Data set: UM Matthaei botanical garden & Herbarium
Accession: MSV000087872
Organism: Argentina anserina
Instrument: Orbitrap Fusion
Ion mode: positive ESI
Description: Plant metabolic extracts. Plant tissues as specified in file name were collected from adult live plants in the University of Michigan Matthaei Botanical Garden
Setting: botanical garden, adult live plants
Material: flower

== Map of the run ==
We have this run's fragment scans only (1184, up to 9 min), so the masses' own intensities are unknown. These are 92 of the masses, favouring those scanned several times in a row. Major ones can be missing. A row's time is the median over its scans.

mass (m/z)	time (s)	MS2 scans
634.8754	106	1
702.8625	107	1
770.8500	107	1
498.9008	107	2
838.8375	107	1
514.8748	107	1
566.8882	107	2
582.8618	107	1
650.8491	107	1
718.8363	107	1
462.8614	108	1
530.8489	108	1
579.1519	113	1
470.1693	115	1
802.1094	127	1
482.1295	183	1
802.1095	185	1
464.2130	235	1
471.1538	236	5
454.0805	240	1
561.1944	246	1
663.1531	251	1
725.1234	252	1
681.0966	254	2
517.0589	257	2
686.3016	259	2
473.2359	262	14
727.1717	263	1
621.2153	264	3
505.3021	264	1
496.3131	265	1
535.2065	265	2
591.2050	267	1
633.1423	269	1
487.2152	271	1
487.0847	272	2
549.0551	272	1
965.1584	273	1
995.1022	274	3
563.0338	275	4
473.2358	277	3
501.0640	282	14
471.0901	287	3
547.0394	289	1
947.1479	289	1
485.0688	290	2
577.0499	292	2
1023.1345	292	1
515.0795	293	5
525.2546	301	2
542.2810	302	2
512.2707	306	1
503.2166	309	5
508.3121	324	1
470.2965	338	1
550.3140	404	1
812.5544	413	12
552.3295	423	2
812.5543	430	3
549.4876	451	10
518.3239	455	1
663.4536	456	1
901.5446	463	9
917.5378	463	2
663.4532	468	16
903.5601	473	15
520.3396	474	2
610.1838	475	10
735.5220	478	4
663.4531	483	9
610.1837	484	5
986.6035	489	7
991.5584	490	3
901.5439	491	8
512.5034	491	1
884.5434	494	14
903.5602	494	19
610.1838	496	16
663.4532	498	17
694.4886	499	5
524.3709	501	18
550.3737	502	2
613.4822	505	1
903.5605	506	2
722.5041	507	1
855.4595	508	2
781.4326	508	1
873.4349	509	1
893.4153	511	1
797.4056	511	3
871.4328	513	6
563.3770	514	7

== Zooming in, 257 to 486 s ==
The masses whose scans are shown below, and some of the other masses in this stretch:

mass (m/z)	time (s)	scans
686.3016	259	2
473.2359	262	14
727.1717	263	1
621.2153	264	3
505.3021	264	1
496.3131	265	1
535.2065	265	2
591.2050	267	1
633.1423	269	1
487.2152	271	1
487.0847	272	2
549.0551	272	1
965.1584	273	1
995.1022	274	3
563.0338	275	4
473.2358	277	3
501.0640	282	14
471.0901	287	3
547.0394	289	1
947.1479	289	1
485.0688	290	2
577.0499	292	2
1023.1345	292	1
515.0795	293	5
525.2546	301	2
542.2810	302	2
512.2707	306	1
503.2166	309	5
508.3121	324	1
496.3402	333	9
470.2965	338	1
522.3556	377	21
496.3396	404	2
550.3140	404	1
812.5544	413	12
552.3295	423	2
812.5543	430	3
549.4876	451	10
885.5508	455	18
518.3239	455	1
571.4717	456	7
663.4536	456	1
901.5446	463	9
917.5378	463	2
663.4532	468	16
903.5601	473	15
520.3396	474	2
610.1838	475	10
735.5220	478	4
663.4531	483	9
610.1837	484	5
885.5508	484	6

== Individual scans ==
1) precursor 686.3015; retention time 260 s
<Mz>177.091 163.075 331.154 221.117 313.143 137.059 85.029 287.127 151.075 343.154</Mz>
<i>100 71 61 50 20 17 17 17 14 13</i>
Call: Ion C32H48NO15+, likely [M+NH4]+ of C32H44O15; structure open. Class: 2-arylbenzofuran flavonoids.
Chance of each structure for C32H44O15 [M+NH4]+: COc1cc(C2Oc3c(OC)cc(CCCO)cc3C2COC2OC(COC3OC(C)C(O)C(O)C3O)C(O)C(O)C2O)ccc1O 18%; COc1cc(C2Oc3c(OC)cc(CCCOC4OC(CO)C(O)C(O)C4O)cc3C2COC2OC(C)C(O)C(O)C2O)ccc1O 14%; COc1cc(C2Oc3c(OC)cc(CCCO)cc3C2COC2OC(CO)C(O)C(O)C2O)ccc1OC1OC(C)C(O)C(O)C1O (in silico) 6%; other 62%
Annotated peaks: 85.029: C4H5O2+; 137.059: C8H9O2+; 151.075: C9H11O2+; 163.075: C10H11O2+; 177.091: C11H13O2+; 313.143: C19H21O4+; 343.154: C20H23O5+

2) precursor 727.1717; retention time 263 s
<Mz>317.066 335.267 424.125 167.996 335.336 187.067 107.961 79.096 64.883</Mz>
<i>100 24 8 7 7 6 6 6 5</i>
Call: Tentative composition C31H35O20+. Class: Flavonoids.
Annotated peaks: 317.066: C16H13O7+

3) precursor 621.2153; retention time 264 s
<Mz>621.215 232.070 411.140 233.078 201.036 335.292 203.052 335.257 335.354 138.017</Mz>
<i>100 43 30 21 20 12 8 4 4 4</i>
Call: Ion formula C28H38NaO14+; adduct and structure open. This scan alone may not settle the call.

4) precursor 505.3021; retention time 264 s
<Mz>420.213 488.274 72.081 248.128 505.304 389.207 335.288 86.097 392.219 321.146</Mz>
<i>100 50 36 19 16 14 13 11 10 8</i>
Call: Ion formula C26H41N4O6+; adduct and structure open.
Annotated peaks: 72.081: C4H10N+; 86.097: C5H12N+; 248.128: C14H18NO3+; 321.146: C16H21N2O5+; 389.207: C21H29N2O5+; 392.219: C20H30N3O5+; 420.213: C21H30N3O6+ (loss of C5H11N); 505.304: C26H41N4O6+ (precursor)

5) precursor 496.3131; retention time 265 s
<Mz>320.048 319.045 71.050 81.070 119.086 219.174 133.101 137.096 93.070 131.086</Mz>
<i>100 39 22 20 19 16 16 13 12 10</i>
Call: By mass alone: 133.101 C10H13+, 131.086 C10H11+, 119.086 C9H11+, 93.070 C7H9+, 81.070 C6H9+, 71.050 C4H7O+. No formula scored well. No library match.

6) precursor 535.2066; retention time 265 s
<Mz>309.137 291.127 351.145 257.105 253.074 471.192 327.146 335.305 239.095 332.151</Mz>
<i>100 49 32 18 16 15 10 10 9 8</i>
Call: Tentative composition C27H33O11+. The selected precursor is its M+2 isotope peak.

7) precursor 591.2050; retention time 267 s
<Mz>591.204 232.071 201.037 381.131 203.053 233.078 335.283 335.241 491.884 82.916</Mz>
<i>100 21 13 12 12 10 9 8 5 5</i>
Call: Ion formula C27H36NaO13+; adduct and structure open. This scan alone may not settle the call.

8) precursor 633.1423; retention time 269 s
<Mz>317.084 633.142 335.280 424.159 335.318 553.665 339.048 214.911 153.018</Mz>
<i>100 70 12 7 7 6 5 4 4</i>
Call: Ion C27H30NaO16+, likely [M+Na]+ of C27H30O16; structure open. Class: Flavonoids.
Chance of each structure for C27H30O16 [M+Na]+: COc1cc(O)c2c(=O)c(OC3OC(CO)C(O)C(O)C3OC3OCC(O)(CO)C3O)c(-c3ccc(O)c(O)c3)oc2c1 11%; COc1cc(O)c2c(=O)c(OC3OC(CO)C(O)C(O)C3OC3OCC(O)C(O)C3O)c(-c3ccc(O)c(O)c3)oc2c1 9%; COc1cc(-c2oc3cc(O)cc(O)c3c(=O)c2OC2OC(CO)C(OC3OCC(O)C(O)C3O)C(O)C2O)ccc1O 8%; COc1cc(O)c2c(=O)c(OC3OC(CO)C(O)C(OC4OCC(O)C(O)C4O)C3O)c(-c3ccc(O)c(O)c3)oc2c1 6%; COc1cc(-c2oc3cc(O)cc(O)c3c(=O)c2OC2OC(COC3OCC(O)C(O)C3O)C(O)C(O)C2O)ccc1O 6%; other 60%
Annotated peaks: 317.084: C11H18NaO9+; 339.048: C16H12NaO7+; 633.142: C27H30NaO16+ (precursor)

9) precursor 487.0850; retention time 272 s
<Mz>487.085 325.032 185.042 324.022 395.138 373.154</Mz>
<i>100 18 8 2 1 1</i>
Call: Tentatively Hyperoside, O=c1c(OC2OC(CO)C(O)C(O)C2O)c(-c2ccc(O)c(O)c2)oc2cc(O)cc(O)c12 or a related isomer (C21H20O12, [M+Na]+). Class: Flavonoids.
Annotated peaks: 185.042: C6H10NaO5+; 325.032: C15H10NaO7+; 487.085: C21H20NaO12+ (precursor)

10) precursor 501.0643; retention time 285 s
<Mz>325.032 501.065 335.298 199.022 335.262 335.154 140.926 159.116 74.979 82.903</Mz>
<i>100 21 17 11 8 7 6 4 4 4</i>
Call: Ion C21H18NaO13+, likely [M+Na]+ of C21H18O13; structure open. Class: Flavonoids.
Chance of each structure for C21H18O13 [M+Na]+: Quercetin-3-O-glucuronide, O=C(O)C1OC(Oc2c(-c3ccc(O)c(O)c3)oc3cc(O)cc(O)c3c2=O)C(O)C(O)C1O 13%; O=C(O)C1OC(Oc2cc(O)cc3oc(-c4ccc(O)c(O)c4)c(O)c(=O)c23)C(O)C(O)C1O 3%; Quercetin-4'-glucuronide, O=C(O)C1OC(Oc2ccc(-c3oc4cc(O)cc(O)c4c(=O)c3O)cc2O)C(O)C(O)C1O 3%; other 81%
Annotated peaks: 199.022: C6H8NaO6+; 325.032: C15H10NaO7+; 501.065: C21H18NaO13+ (precursor)

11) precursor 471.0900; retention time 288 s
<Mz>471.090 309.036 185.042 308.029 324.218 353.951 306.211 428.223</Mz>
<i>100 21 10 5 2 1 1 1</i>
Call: Ion formula C21H20NaO11+; adduct and structure open. This scan alone may not settle the call.

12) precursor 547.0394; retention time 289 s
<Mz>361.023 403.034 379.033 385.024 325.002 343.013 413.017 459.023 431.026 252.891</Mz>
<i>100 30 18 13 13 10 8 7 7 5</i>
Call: Formula candidates: C20H19O16S+, score 0.53. Under C20H19O16S+: fragments: 431.026 C19H11O12+, 403.034 C15H15O11S+, 385.024 C15H13O10S+, 361.023 C13H13O10S+, 343.013 C13H11O9S+, 325.002 C13H9O8S+. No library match.

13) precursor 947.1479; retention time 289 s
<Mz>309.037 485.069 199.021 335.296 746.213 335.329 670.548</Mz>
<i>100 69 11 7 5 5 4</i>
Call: Ion formula C42H36NaO24+; adduct and structure open. Another ion of the same compound would help confirm this.

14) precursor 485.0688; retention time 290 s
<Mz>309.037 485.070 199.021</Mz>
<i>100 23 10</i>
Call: Tentatively Kaempferol 3-glucuronide, O=C(O)C1OC(Oc2c(-c3ccc(O)cc3)oc3cc(O)cc(O)c3c2=O)C(O)C(O)C1O or a related isomer (C21H18O12, [M+Na]+). Class: Flavonoids.
Annotated peaks: 199.021: C6H8NaO6+; 309.037: C15H10NaO6+; 485.070: C21H18NaO12+ (precursor)

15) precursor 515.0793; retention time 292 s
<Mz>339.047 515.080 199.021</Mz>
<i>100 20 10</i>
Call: Likely COc1cc(-c2oc3cc(O)cc(O)c3c(=O)c2OC2OC(C(=O)O)C(O)C(O)C2O)ccc1O or a close isomer (C22H20O13, [M+Na]+).
Chance of each structure for C22H20O13 [M+Na]+: COc1cc(-c2oc3cc(O)cc(O)c3c(=O)c2OC2OC(C(=O)O)C(O)C(O)C2O)ccc1O 12%; other 88%
Annotated peaks: 199.021: C6H8NaO6+; 339.047: C16H12NaO7+; 515.080: C22H20NaO13+ (precursor)

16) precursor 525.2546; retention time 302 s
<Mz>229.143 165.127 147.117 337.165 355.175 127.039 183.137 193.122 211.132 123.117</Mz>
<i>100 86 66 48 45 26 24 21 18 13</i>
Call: Ion C23H41O13+, likely [M+H]+ of C23H40O13; structure open.

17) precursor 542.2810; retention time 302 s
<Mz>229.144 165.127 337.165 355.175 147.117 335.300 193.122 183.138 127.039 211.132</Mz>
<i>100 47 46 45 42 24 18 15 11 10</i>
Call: Comes out with scan 16, and the two masses fit one molecule, C23H40O13, as [M+H]+ there and [M+NH4]+ here. That would make the ion C23H44NO13+.
Annotated peaks: 127.039: C6H7O3+; 147.117: C11H15+; 165.127: C11H17O+; 183.138: C11H19O2+; 193.122: C12H17O2+; 229.144: C12H21O4+

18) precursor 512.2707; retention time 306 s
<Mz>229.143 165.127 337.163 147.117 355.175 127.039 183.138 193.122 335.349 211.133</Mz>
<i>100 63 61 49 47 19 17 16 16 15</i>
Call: Ion C22H42NO12+, likely [M+NH4]+ of C22H38O12; structure open.
Annotated peaks: 127.039: C6H7O3+; 147.117: C11H15+; 165.127: C11H17O+; 193.122: C12H17O2+; 211.133: C12H19O3+; 229.143: C12H21O4+

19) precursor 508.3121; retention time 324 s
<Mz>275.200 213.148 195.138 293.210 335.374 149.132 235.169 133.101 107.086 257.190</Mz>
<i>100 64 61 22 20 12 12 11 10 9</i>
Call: Ion C24H46NO10+, likely [M+NH4]+ of C24H42O10; structure open.
Annotated peaks: 107.086: C8H11+; 133.101: C10H13+; 149.132: C11H17+; 195.138: C12H19O2+; 257.190: C18H25O+; 275.200: C18H27O2+

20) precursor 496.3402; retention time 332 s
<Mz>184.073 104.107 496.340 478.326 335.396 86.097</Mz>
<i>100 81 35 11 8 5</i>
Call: Lipid: LPC 16:0 (C24H50NO7P, [M+H]+). The spectrum gives chain length, not branching or attachment site.
Annotated peaks: 86.097: C5H12N+; 104.107: C5H14NO+; 184.073: C5H15NO4P+; 496.340: C24H51NO7P+ (precursor)

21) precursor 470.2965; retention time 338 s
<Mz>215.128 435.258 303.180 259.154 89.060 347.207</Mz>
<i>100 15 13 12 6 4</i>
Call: Ion C21H44NO10+, likely [M+NH4]+ of C21H40O10; structure open.
Chance of each structure for C21H40O10 [M+NH4]+: O=C(O)CCCCCCCC(=O)OCCOCCOCCOCCOCCOCCO (in silico) 21%; other 79%
Annotated peaks: 89.060: C4H9O2+; 215.128: C11H19O4+

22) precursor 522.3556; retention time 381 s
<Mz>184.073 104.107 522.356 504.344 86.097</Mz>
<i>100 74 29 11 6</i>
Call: [M+H]+ of LPC 18:1, C26H52NO7P (rule-based lipid annotation).
Annotated peaks: 86.097: C5H12N+; 104.107: C5H14NO+; 184.073: C5H15NO4P+; 504.344: C26H51NO6P+ (loss of H2O); 522.356: C26H53NO7P+ (precursor)

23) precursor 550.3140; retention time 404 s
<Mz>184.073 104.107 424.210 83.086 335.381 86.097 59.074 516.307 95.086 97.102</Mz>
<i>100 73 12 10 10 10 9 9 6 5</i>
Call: Tentatively the lipid LPC 18:3;O2 (C26H48NO9P, [M+H]+).
Annotated peaks: 83.086: C6H11+; 86.097: C5H12N+; 95.086: C7H11+; 97.102: C7H13+; 104.107: C5H14NO+; 184.073: C5H15NO4P+; 424.210: C18H35NO8P+

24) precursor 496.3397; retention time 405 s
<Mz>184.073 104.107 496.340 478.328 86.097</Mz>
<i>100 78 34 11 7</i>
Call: [M+H]+ of LPC 16:0, C24H50NO7P (rule-based lipid annotation).
Annotated peaks: 86.097: C5H12N+; 104.107: C5H14NO+; 184.073: C5H15NO4P+; 496.340: C24H51NO7P+ (precursor)

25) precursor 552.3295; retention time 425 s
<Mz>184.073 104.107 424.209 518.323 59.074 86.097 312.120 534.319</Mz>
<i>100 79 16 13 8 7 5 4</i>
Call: Tentatively the lipid LPC 18:2;O2 (C26H50NO9P, [M+H]+).
Annotated peaks: 86.097: C5H12N+; 104.107: C5H14NO+; 184.073: C5H15NO4P+; 312.120: C11H23NO7P+; 424.209: C18H35NO8P+; 534.319: C26H49NO8P+ (loss of H2O)

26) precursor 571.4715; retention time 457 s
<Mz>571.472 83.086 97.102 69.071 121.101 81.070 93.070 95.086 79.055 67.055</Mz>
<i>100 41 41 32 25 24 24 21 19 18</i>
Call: Ion formula C35H64NaO4+; adduct and structure open. Another ion of the same compound would help confirm this.
Annotated peaks: 67.055: C5H7+; 69.071: C5H9+; 79.055: C6H7+; 81.070: C6H9+; 83.086: C6H11+; 93.070: C7H9+; 95.086: C7H11+; 97.102: C7H13+; 121.101: C9H13+; 571.472: C35H64NaO4+ (precursor)

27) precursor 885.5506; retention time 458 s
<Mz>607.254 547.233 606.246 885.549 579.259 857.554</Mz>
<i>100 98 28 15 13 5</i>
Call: Tentative composition C55H73N4O6+. Another ion of the same compound would help confirm this.

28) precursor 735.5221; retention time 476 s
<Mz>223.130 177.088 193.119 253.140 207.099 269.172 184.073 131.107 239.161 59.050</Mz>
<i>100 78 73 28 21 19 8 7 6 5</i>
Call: Tentative composition C37H76NaO12+. Another ion of the same compound would help confirm this.

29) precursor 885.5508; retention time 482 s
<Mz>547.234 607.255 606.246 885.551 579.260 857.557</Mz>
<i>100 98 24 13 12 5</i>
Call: Tentatively Pheophytin-b, C=Cc1c(C)c2cc3nc(c4c5[nH]c(cc6nc(cc1[nH]2)C(C=O)=C6CC)c(C)c5C(=O)C4C(=O)OC)C(CCC(=O)OCC=C(C)CCCC(C)CCCC(C)CCCC(C)C)C3C or a related isomer (C55H72N4O6, [M+H]+). Class: Tetrapyrroles and derivatives.
Annotated peaks: 547.234: C33H31N4O4+; 579.260: C34H35N4O5+; 607.255: C35H35N4O6+; 857.557: C54H73N4O5+ (loss of CO); 885.551: C55H73N4O6+ (precursor)

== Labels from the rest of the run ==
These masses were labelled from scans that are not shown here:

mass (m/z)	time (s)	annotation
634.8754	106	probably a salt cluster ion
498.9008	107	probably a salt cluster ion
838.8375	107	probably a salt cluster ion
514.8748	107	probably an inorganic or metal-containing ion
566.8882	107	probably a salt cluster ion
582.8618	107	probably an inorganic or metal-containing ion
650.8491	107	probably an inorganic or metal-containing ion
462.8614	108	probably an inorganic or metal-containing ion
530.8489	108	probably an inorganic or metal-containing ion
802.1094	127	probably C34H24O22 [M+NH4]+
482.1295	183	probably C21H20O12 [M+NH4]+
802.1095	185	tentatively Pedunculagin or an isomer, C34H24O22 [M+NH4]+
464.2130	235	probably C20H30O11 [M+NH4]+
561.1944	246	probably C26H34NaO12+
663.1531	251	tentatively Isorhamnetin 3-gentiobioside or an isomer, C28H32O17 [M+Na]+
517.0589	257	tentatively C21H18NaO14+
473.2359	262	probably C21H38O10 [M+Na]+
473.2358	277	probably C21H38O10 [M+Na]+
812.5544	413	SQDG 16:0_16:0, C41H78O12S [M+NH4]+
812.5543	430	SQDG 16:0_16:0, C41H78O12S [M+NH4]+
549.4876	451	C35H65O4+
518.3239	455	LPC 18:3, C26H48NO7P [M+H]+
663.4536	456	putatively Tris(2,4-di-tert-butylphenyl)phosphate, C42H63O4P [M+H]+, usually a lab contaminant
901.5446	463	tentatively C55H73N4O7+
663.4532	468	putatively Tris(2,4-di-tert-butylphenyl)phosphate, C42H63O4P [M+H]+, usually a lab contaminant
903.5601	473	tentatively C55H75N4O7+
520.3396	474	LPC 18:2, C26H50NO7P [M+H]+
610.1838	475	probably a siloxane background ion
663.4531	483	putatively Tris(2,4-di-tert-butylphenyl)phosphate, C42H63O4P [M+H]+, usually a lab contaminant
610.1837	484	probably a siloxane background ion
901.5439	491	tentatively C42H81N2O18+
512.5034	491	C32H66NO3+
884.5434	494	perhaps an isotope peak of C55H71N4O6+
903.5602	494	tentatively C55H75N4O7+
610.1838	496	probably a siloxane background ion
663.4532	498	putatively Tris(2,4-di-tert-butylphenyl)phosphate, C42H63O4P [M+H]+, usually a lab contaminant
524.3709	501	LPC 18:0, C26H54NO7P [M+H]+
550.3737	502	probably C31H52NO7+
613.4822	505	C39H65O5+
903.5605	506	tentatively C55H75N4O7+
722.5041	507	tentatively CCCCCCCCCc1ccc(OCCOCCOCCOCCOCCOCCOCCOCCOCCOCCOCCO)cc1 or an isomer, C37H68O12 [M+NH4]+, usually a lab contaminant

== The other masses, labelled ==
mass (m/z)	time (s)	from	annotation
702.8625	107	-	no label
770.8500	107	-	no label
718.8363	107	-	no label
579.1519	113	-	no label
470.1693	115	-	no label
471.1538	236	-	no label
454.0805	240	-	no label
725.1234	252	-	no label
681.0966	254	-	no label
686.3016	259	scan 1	probably C32H44O15 [M+NH4]+
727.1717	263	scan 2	tentatively C31H35O20+
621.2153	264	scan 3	probably C28H38NaO14+
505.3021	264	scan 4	C26H41N4O6+
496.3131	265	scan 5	no label
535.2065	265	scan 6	perhaps an isotope peak of C27H33O11+
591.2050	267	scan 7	probably C27H36NaO13+
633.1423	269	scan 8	probably C27H30O16 [M+Na]+
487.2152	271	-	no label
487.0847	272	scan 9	tentatively Hyperoside or an isomer, C21H20O12 [M+Na]+
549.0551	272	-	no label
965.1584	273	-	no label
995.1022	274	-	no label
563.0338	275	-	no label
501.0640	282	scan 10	probably C21H18O13 [M+Na]+
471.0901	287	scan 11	probably C21H20NaO11+
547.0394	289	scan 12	no label
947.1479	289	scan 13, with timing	probably [2M+Na]+ of the molecule that gives 485.0688 (tentatively Kaempferol 3-glucuronide or an isomer)
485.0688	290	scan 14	tentatively Kaempferol 3-glucuronide or an isomer, C21H18O12 [M+Na]+
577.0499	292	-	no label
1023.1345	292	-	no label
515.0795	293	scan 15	likely COc1cc(-c2oc3cc(O)cc(O)c3c(=O)c2OC2OC(C(=O)O)C(O)C(O)C2O)ccc1O or an isomer, C22H20O13 [M+Na]+
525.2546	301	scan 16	probably C23H40O13 [M+H]+
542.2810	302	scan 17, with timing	probably [M+NH4]+ of the molecule that gives 525.2546 (C23H40O13)
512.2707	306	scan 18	probably C22H38O12 [M+NH4]+
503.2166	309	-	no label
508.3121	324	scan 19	probably C24H42O10 [M+NH4]+
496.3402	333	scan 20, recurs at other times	LPC 16:0, C24H50NO7P [M+H]+ (perhaps background, or a peak's tail)
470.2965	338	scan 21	probably C21H40O10 [M+NH4]+
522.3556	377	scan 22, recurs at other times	LPC 18:1, C26H52NO7P [M+H]+ (perhaps background, or a peak's tail)
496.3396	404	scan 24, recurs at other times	LPC 16:0, C24H50NO7P [M+H]+ (perhaps background, or a peak's tail)
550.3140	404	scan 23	tentatively LPC 18:3;O2, C26H48NO9P [M+H]+
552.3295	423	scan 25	tentatively LPC 18:2;O2, C26H50NO9P [M+H]+
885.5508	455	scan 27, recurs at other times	tentatively C55H73N4O6+ (perhaps background, or a peak's tail)
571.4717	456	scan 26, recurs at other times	probably C35H64NaO4+ (perhaps background, or a peak's tail)
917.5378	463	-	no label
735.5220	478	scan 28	tentatively C37H76NaO12+
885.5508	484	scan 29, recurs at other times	tentatively Pheophytin-b or an isomer, C55H72N4O6 [M+H]+ (perhaps background, or a peak's tail)
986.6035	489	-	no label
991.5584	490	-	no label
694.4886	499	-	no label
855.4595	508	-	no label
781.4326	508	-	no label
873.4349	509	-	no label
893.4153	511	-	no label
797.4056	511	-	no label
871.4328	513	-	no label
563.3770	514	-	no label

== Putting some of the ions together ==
- At 290 s, 2 masses probably come from one molecule, tentatively Kaempferol 3-glucuronide or an isomer (C21H18O12): 485.0688 [M+Na]+ and 947.1479 [2M+Na]+.
- At 301 s, 2 masses probably come from one molecule, C23H40O13: 525.2546 [M+H]+ and 542.2810 [M+NH4]+.